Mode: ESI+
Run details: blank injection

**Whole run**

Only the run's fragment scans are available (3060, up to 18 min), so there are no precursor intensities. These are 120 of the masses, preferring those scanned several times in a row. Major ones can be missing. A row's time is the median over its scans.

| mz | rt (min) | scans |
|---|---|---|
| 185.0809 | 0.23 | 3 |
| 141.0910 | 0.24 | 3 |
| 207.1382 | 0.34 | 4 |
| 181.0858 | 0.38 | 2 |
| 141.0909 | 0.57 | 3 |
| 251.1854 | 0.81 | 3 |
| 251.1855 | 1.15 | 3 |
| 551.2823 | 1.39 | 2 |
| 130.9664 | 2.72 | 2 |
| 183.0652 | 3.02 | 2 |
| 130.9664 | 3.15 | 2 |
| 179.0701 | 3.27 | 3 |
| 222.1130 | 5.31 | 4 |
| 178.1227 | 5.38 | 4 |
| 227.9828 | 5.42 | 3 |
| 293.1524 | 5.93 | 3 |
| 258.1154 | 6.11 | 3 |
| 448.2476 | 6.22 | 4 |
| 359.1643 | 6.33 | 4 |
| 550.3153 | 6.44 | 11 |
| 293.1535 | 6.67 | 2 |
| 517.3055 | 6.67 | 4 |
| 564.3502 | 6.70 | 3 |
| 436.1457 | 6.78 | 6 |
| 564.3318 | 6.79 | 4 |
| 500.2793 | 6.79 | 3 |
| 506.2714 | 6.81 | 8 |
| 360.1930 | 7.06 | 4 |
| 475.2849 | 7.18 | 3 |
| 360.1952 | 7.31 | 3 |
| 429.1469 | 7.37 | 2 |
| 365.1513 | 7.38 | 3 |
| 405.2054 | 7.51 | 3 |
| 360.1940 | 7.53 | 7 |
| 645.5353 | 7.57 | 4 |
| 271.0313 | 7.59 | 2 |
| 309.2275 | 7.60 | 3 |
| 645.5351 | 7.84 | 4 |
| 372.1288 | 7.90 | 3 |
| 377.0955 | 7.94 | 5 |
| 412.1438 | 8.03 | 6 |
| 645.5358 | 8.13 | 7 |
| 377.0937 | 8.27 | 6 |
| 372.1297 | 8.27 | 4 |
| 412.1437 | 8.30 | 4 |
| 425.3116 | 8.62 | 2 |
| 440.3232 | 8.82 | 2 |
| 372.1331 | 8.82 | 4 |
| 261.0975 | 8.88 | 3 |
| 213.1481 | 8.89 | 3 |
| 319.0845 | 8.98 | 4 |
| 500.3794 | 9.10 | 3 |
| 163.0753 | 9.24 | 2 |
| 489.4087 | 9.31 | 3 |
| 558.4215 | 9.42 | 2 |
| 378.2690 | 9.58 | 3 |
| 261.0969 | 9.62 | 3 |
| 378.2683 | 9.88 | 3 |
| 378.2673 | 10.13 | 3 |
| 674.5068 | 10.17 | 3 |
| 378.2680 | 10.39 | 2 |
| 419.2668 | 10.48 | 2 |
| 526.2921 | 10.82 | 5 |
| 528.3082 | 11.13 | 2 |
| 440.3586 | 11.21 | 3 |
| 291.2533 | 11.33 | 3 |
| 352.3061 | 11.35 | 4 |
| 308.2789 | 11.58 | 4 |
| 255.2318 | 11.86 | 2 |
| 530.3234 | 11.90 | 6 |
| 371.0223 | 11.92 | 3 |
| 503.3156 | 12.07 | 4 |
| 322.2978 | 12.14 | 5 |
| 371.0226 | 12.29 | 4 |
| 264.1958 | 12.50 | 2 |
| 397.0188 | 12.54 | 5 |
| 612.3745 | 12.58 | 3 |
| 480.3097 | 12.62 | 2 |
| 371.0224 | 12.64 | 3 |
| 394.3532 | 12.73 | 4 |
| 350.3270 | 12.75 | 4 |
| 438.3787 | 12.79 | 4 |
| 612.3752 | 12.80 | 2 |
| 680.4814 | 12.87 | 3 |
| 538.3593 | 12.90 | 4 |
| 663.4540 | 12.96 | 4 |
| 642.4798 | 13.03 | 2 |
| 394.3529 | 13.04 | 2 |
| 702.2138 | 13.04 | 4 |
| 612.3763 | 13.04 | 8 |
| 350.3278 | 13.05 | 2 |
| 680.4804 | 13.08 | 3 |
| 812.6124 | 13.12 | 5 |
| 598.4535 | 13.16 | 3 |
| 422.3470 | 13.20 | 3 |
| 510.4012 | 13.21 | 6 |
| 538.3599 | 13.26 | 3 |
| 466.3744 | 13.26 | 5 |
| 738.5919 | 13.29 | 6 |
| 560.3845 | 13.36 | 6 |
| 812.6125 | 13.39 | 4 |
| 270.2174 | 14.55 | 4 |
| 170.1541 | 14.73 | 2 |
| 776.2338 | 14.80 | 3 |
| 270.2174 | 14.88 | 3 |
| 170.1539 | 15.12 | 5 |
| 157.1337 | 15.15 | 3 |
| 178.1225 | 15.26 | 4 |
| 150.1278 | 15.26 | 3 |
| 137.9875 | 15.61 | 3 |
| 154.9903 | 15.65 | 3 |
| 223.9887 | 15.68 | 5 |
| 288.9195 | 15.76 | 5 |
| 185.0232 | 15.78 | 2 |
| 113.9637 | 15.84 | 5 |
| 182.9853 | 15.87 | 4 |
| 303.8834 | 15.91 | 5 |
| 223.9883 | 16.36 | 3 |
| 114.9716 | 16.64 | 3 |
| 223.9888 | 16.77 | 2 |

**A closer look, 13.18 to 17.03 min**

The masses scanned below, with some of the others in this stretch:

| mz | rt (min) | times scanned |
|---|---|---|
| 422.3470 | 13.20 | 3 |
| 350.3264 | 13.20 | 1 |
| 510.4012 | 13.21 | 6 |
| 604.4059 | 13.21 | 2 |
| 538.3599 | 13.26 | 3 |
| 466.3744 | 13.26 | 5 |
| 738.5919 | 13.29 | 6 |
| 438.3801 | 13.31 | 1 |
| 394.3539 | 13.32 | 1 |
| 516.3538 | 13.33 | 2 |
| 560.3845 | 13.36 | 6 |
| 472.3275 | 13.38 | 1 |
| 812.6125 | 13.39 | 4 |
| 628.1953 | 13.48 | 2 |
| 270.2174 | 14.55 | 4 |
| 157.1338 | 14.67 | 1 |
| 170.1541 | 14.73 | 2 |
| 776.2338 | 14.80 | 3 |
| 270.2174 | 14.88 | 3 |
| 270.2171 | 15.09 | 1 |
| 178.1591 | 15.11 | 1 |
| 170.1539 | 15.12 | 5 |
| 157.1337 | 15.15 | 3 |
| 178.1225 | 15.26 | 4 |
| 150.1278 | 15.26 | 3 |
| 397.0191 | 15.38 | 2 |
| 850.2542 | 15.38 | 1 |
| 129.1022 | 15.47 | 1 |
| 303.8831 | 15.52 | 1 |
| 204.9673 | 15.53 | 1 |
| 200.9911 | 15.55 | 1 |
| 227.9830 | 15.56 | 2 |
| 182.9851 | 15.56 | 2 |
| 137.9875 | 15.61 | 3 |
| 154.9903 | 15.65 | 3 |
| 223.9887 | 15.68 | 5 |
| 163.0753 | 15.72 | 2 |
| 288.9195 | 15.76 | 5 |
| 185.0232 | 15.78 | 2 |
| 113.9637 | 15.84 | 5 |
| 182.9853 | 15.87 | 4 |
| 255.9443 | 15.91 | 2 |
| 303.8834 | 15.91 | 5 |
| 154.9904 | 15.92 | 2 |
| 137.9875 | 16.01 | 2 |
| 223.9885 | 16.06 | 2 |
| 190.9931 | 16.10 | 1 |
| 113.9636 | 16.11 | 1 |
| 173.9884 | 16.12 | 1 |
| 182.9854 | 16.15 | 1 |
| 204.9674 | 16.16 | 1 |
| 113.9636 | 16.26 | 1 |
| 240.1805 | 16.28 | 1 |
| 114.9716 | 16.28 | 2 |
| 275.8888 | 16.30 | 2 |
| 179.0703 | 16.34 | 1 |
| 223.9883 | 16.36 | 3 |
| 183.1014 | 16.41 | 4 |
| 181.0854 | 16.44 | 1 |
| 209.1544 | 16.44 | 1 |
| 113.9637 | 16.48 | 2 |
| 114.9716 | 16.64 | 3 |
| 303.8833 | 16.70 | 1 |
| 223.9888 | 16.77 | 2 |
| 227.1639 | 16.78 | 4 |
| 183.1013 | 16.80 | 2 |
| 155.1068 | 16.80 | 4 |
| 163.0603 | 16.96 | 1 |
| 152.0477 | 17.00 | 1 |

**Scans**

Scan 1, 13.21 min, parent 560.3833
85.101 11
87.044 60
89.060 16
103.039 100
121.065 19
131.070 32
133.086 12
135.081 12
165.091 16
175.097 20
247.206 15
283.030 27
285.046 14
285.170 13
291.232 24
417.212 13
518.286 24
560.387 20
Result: Tentatively CCCCCCCCCc1ccc(OCCOCCOCCOCCOCCOCCOCC(=O)O)cc1 or a related isomer (C29H50O9, [M+NH4]+). This scan alone may not settle the call.
Assigned peaks: 85.101: C6H13+; 87.044: C4H7O2+; 89.060: C4H9O2+; 103.039: C4H7O3+; 121.065: C8H9O+; 131.070: C6H11O3+; 133.086: C6H13O3+; 135.081: C9H11O+; 165.091: C10H13O2+; 175.097: C8H15O4+; 247.206: C17H27O+; 285.170: C15H25O5+; 291.232: C19H31O2+; 417.212: C20H33O9+ loss of C9H21N
Structure candidates for C29H50O9 [M+NH4]+, most likely first: CCCCCCCCCc1ccc(OCCOCCOCCOCCOCCOCCOCC(=O)O)cc1: 32%; CCC(C)CCC(CC)c1ccc(OCCOCCOCCOCCOCCOCCOCC(=O)O)cc1: 7%; something else: 61%

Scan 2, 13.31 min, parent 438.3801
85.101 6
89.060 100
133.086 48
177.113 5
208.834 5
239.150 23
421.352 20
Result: C23H52NO6+; most likely C23H48O6 as [M+NH4]+. No structure assigned. Class: Organooxygen compounds. This scan alone may not settle the call.
Assigned peaks: 85.101: C6H13+; 239.150: C10H23O6+ loss of C13H29N; 421.352: C23H49O6+ loss of NH3
Structure candidates for C23H48O6 [M+NH4]+, most likely first: 2-[2-[2-[2-(2-tridecoxyethoxy)ethoxy]ethoxy]ethoxy]ethanol, CCCCCCCCCCCCCOCCOCCOCCOCCOCCO: 27%; something else: 73%

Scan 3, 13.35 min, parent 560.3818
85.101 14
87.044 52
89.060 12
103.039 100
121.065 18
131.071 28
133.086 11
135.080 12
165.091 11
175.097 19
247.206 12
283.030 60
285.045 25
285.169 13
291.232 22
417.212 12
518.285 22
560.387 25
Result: Tentatively CCCCCCCCCc1ccc(OCCOCCOCCOCCOCCOCCOCC(=O)O)cc1 or a related isomer (C29H50O9, [M+NH4]+). This scan alone may not settle the call.
Assigned peaks: 85.101: C6H13+; 87.044: C4H7O2+; 89.060: C4H9O2+; 103.039: C4H7O3+; 121.065: C8H9O+; 131.071: C6H11O3+; 133.086: C6H13O3+; 135.080: C9H11O+; 165.091: C10H13O2+; 175.097: C8H15O4+; 247.206: C17H27O+; 285.169: C15H25O5+; 291.232: C19H31O2+; 417.212: C20H33O9+ loss of C9H21N
Structure candidates for C29H50O9 [M+NH4]+, most likely first: CCCCCCCCCc1ccc(OCCOCCOCCOCCOCCOCCOCC(=O)O)cc1: 32%; CCC(C)CCC(CC)c1ccc(OCCOCCOCCOCCOCCOCCOCC(=O)O)cc1: 7%; something else: 61%

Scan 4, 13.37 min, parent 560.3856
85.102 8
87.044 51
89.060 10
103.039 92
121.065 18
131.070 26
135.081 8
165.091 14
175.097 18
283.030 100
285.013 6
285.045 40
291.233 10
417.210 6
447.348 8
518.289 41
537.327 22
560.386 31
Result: Low-mass fragments fit 103.039 C4H7O3+, 89.060 C4H9O2+, 87.044 C4H7O2+, 85.102 C6H13+.

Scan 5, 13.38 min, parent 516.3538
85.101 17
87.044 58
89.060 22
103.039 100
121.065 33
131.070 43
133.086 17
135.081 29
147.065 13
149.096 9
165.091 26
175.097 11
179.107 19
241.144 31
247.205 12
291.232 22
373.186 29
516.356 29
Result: Tentatively CCCCCCCCCc1ccc(OCCOCCOCCOCCOCCOCC(=O)O)cc1 or a related isomer (C27H46O8, [M+NH4]+).
Assigned peaks: 85.101: C6H13+; 87.044: C4H7O2+; 103.039: C4H7O3+; 121.065: C8H9O+; 131.070: C6H11O3+; 135.081: C9H11O+; 147.065: C6H11O4+; 149.096: C10H13O+; 165.091: C10H13O2+; 175.097: C8H15O4+; 179.107: C11H15O2+; 241.144: C13H21O4+; 247.205: C17H27O+; 291.232: C19H31O2+; 373.186: C18H29O8+ loss of C9H21N; 516.356: precursor
Structure candidates for C27H46O8 [M+NH4]+, most likely first: CCCCCCCCCc1ccc(OCCOCCOCCOCCOCCOCC(=O)O)cc1: 42%; CCC(C)CCC(CC)c1ccc(OCCOCCOCCOCCOCCOCC(=O)O)cc1: 8%; something else: 50%

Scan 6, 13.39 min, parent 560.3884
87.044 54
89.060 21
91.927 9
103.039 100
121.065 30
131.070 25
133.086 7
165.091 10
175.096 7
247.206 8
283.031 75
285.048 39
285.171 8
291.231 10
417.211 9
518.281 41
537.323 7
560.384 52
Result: Low-mass fragments fit 103.039 C4H7O3+, 89.060 C4H9O2+, 87.044 C4H7O2+. Often a marker: 89.060 (polyethylene glycol unit); isomers are possible.

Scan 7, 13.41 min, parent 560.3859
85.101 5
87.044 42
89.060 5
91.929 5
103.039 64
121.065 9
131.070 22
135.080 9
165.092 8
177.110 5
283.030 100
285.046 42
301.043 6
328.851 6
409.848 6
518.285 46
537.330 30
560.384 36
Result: Low-mass fragments fit 103.039 C4H7O3+, 89.060 C4H9O2+, 87.044 C4H7O2+.

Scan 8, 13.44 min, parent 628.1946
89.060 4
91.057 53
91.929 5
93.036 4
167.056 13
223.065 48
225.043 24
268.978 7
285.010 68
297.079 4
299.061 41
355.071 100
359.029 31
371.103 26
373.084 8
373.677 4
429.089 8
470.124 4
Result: Reads as siloxane background ion.

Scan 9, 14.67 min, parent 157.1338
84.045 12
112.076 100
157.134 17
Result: C8H17N2O+; most likely C8H16N2O as [M+H]+. No structure assigned.
Assigned peaks: 84.045: C4H6NO+ loss of C4H11N; 112.076: C6H10NO+ loss of C2H7N; 157.134: precursor
Structure candidates for C8H16N2O [M+H]+, most likely first: N-[3-(dimethylamino)propyl]prop-2-enamide, C=CC(=O)NCCCN(C)C: 40%; something else: 60%

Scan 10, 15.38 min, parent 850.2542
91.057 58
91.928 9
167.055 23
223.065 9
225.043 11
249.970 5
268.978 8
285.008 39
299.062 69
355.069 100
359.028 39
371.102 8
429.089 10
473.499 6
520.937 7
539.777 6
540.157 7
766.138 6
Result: Reads as siloxane background ion.

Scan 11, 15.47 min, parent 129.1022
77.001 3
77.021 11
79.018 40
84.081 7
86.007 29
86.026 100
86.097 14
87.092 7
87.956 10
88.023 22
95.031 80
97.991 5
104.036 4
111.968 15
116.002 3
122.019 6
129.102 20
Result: Neutral losses: HNCO to 86.097. Low-mass fragments fit 87.092 C4H11N2+, 86.097 C5H12N+, 84.081 C5H10N+.

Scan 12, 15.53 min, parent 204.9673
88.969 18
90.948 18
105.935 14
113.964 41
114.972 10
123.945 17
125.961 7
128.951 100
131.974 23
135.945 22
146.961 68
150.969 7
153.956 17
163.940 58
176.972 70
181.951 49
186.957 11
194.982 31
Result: Reads as inorganic or metal-containing ion.

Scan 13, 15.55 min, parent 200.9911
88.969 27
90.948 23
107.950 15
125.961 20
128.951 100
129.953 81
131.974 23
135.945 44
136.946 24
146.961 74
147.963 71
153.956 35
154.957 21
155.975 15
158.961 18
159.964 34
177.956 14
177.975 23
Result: Reads as inorganic or metal-containing ion.

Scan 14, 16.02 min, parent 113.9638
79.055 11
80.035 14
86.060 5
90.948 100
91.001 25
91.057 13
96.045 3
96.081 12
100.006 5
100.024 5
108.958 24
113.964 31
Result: No annotation.

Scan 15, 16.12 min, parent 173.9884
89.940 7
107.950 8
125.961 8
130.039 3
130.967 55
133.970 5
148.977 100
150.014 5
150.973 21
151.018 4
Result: Reads as inorganic or metal-containing ion.

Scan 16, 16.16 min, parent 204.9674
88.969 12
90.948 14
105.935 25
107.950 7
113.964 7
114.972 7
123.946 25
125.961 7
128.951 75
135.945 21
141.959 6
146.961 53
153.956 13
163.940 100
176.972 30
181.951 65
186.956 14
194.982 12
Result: Reads as inorganic or metal-containing ion.

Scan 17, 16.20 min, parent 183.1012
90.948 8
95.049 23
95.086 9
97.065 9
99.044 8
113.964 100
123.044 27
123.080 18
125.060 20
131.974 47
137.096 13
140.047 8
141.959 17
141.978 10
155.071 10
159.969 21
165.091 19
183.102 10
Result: C10H15O3+; most likely C10H14O3 as [M+H]+. No structure assigned. Some main peaks are unassigned, so the spectrum may be mixed.

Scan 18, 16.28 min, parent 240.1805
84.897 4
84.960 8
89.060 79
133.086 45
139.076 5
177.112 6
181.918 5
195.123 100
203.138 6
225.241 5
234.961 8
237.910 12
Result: [M+NH4]+ of C10H22O5, probably 3,6,9,12-Tetraoxatetradecan-1-ol, CCOCCOCCOCCOCCO. Class: Organooxygen compounds.
Assigned peaks: 89.060: C4H9O2+; 177.112: C8H17O4+; 195.123: C8H19O5+ loss of C2H7N
Structure candidates for C10H22O5 [M+NH4]+, most likely first: 3,6,9,12-Tetraoxatetradecan-1-ol, CCOCCOCCOCCOCCO: 71%; something else: 29%

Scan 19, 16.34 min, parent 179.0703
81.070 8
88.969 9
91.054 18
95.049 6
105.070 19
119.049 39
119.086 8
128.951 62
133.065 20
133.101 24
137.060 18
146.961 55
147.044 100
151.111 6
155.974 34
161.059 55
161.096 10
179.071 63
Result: C10H11O3+; most likely C10H10O3 as [M+H]+. No structure assigned. Class: Phenols.
Assigned peaks: 81.070: C6H9+ loss of C4H2O3; 91.054: C7H7+ loss of C3H4O3; 95.049: C6H7O+ loss of C4H4O2; 105.070: C8H9+ loss of C2H2O3; 119.049: C8H7O+ loss of C2H4O2; 133.065: C9H9O+ loss of CH2O2; 137.060: C8H9O2+ loss of C2H2O; 147.044: C9H7O2+ loss of CH4O; 161.059: C10H9O2+ loss of H2O; 179.071: precursor

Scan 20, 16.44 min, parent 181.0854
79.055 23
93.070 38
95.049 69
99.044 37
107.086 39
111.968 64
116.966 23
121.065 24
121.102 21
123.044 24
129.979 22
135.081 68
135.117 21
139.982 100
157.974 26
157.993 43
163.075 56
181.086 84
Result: Neutral losses: H2O to 163.075, CH2O2 to 135.081, C2H4O2 to 121.065, C2H2O3 to 107.086. Low-mass fragments fit 121.102 C9H13+, 93.070 C7H9+, 79.055 C6H7+.

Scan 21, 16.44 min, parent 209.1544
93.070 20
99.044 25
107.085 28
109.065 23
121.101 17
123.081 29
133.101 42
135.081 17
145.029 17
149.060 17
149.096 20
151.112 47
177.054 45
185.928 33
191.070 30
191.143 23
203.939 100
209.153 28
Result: Ion formula C13H21O2+; adduct and structure open.
Assigned peaks: 93.070: C7H9+ loss of C6H12O2; 99.044: C5H7O2+ loss of C8H14; 107.085: C8H11+ loss of C5H10O2; 109.065: C7H9O+ loss of C6H12O; 121.101: C9H13+ loss of C4H8O2; 123.081: C8H11O+ loss of C5H10O; 133.101: C10H13+ loss of C3H8O2; 135.081: C9H11O+ loss of C4H10O; 149.096: C10H13O+ loss of C3H8O; 151.112: C10H15O+ loss of C3H6O; 191.143: C13H19O+ loss of H2O; 209.153: precursor

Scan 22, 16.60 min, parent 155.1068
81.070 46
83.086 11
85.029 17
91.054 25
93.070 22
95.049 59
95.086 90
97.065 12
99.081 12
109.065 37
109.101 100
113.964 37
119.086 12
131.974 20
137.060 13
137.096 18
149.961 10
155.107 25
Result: C9H15O2+; most likely C9H14O2 as [M+H]+. No structure assigned.
Assigned peaks: 81.070: C6H9+ loss of C3H6O2; 83.086: C6H11+ loss of C3H4O2; 85.029: C4H5O2+ loss of C5H10; 91.054: C7H7+; 93.070: C7H9+ loss of C2H6O2; 95.049: C6H7O+ loss of C3H8O; 95.086: C7H11+ loss of C2H4O2; 97.065: C6H9O+ loss of C3H6O; 99.081: C6H11O+ loss of C3H4O; 109.065: C7H9O+ loss of C2H6O; 109.101: C8H13+ loss of CH2O2; 119.086: C9H11+ loss of 2 H2O; 137.096: C9H13O+ loss of H2O; 155.107: precursor

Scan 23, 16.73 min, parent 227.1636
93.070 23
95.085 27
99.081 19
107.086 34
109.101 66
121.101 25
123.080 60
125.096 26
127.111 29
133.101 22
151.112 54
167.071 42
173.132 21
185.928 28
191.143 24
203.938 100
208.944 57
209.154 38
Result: C13H23O3+; most likely C13H22O3 as [M+H]+. No structure assigned.
Assigned peaks: 93.070: C7H9+ loss of C6H14O3; 95.085: C7H11+ loss of C6H12O3; 99.081: C6H11O+ loss of C7H12O2; 107.086: C8H11+ loss of C5H12O3; 109.101: C8H13+ loss of C5H10O3; 121.101: C9H13+ loss of C4H10O3; 123.080: C8H11O+ loss of C5H12O2; 125.096: C8H13O+ loss of C5H10O2; 127.111: C8H15O+ loss of C5H8O2; 133.101: C10H13+; 151.112: C10H15O+ loss of C3H8O2; 173.132: C13H17+ loss of 3 H2O; 191.143: C13H19O+ loss of 2 H2O; 209.154: C13H21O2+ loss of H2O

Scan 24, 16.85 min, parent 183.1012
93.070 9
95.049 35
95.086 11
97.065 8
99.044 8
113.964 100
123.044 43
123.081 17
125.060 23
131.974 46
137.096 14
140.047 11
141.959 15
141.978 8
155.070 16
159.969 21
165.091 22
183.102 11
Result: C10H15O3+; most likely C10H14O3 as [M+H]+. No structure assigned.
Assigned peaks: 93.070: C7H9+ loss of C3H6O3; 95.049: C6H7O+ loss of C4H8O2; 95.086: C7H11+ loss of C3H4O3; 97.065: C6H9O+ loss of C4H6O2; 99.044: C5H7O2+ loss of C5H8O; 123.044: C7H7O2+ loss of C3H8O; 123.081: C8H11O+ loss of C2H4O2; 125.060: C7H9O2+ loss of C3H6O; 137.096: C9H13O+ loss of CH2O2; 155.070: C8H11O3+ loss of C2H4; 165.091: C10H13O2+ loss of H2O; 183.102: precursor

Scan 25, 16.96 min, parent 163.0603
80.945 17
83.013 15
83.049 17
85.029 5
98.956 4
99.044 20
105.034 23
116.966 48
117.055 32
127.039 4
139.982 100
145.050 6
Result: Ion formula C6H11O5+; adduct and structure open. Some main peaks are unassigned, so the spectrum may be mixed.

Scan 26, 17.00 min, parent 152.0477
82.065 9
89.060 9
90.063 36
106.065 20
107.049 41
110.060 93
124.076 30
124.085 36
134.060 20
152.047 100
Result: Low-mass fragments fit 89.060 C4H9O2+.

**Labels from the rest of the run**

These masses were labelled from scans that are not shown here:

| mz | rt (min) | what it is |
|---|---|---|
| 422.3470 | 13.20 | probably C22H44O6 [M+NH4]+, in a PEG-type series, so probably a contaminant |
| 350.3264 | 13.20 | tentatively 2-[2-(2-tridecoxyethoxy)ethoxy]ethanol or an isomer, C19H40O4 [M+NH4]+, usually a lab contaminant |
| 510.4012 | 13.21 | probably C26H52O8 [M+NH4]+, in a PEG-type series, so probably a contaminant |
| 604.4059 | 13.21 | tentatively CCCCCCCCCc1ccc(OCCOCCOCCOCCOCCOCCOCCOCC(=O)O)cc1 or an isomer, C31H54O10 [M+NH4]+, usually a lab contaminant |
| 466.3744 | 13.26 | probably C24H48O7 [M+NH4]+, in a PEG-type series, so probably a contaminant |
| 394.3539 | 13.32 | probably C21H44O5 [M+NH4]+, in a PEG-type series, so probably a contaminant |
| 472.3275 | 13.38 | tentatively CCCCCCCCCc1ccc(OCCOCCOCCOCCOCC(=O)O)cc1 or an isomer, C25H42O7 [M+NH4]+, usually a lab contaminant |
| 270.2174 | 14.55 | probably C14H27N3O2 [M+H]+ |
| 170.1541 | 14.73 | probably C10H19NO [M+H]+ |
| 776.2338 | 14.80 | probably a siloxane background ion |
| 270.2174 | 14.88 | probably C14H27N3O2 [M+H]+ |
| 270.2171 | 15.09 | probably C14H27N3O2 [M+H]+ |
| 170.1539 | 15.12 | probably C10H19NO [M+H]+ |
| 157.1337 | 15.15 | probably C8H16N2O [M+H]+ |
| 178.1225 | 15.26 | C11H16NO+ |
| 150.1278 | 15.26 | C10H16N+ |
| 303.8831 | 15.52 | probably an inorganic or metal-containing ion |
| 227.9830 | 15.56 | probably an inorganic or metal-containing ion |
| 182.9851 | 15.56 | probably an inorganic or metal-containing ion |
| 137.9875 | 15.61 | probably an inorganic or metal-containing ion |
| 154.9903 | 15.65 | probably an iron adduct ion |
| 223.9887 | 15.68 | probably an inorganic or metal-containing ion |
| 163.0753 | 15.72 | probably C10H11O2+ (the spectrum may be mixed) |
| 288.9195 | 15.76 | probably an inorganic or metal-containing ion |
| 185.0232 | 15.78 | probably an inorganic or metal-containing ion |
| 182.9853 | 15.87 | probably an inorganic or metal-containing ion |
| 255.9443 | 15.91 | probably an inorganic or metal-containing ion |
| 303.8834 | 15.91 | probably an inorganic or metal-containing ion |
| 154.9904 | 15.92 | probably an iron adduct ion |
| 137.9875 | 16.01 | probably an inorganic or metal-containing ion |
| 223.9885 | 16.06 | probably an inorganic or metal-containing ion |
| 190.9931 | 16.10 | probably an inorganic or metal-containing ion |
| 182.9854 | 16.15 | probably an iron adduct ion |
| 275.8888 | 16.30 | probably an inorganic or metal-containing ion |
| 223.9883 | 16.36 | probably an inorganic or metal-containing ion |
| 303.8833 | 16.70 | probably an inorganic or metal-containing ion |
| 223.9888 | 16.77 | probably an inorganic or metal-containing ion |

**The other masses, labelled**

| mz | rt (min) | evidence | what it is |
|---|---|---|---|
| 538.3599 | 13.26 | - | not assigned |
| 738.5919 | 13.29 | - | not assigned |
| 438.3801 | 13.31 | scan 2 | probably C23H48O6 [M+NH4]+, in a PEG-type series, so probably a contaminant |
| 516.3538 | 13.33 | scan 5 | tentatively CCCCCCCCCc1ccc(OCCOCCOCCOCCOCCOCC(=O)O)cc1 or an isomer, C27H46O8 [M+NH4]+, usually a lab contaminant |
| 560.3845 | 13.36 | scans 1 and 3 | tentatively CCCCCCCCCc1ccc(OCCOCCOCCOCCOCCOCCOCC(=O)O)cc1 or an isomer, C29H50O9 [M+NH4]+, usually a lab contaminant |
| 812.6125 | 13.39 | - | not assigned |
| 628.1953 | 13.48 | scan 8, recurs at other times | probably a siloxane background ion (perhaps background, or a peak's tail) |
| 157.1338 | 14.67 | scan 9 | probably C8H16N2O [M+H]+ |
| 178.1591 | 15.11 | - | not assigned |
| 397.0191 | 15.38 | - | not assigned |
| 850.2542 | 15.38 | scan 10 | probably a siloxane background ion |
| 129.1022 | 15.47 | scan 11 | not assigned |
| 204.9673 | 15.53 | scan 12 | probably an inorganic or metal-containing ion |
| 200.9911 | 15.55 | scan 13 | probably an inorganic or metal-containing ion |
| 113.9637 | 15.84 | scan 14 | not assigned |
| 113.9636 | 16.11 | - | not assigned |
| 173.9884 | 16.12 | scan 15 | probably an inorganic or metal-containing ion |
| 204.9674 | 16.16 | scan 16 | probably an inorganic or metal-containing ion |
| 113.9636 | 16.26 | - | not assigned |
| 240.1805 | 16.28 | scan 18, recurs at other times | likely 3,6,9,12-Tetraoxatetradecan-1-ol, C10H22O5 [M+NH4]+, usually a lab contaminant (perhaps background, or a peak's tail) |
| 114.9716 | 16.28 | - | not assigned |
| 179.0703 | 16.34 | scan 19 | probably C10H10O3 [M+H]+ |
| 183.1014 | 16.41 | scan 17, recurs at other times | probably C10H14O3 [M+H]+ (the spectrum may be mixed) (perhaps background, or a peak's tail) |
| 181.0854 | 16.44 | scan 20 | not assigned |
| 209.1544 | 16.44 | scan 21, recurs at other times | C13H21O2+ (perhaps background, or a peak's tail) |
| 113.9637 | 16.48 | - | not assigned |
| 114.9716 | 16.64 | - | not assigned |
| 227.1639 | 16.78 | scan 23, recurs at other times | probably C13H22O3 [M+H]+ (perhaps background, or a peak's tail) |
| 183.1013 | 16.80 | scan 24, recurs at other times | probably C10H14O3 [M+H]+ (perhaps background, or a peak's tail) |
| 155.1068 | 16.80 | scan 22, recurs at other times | probably C9H14O2 [M+H]+ (perhaps background, or a peak's tail) |
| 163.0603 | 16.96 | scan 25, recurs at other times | probably C6H11O5+ (the spectrum may be mixed) (perhaps background, or a peak's tail) |
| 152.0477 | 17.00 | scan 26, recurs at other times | not assigned (perhaps background, or a peak's tail) |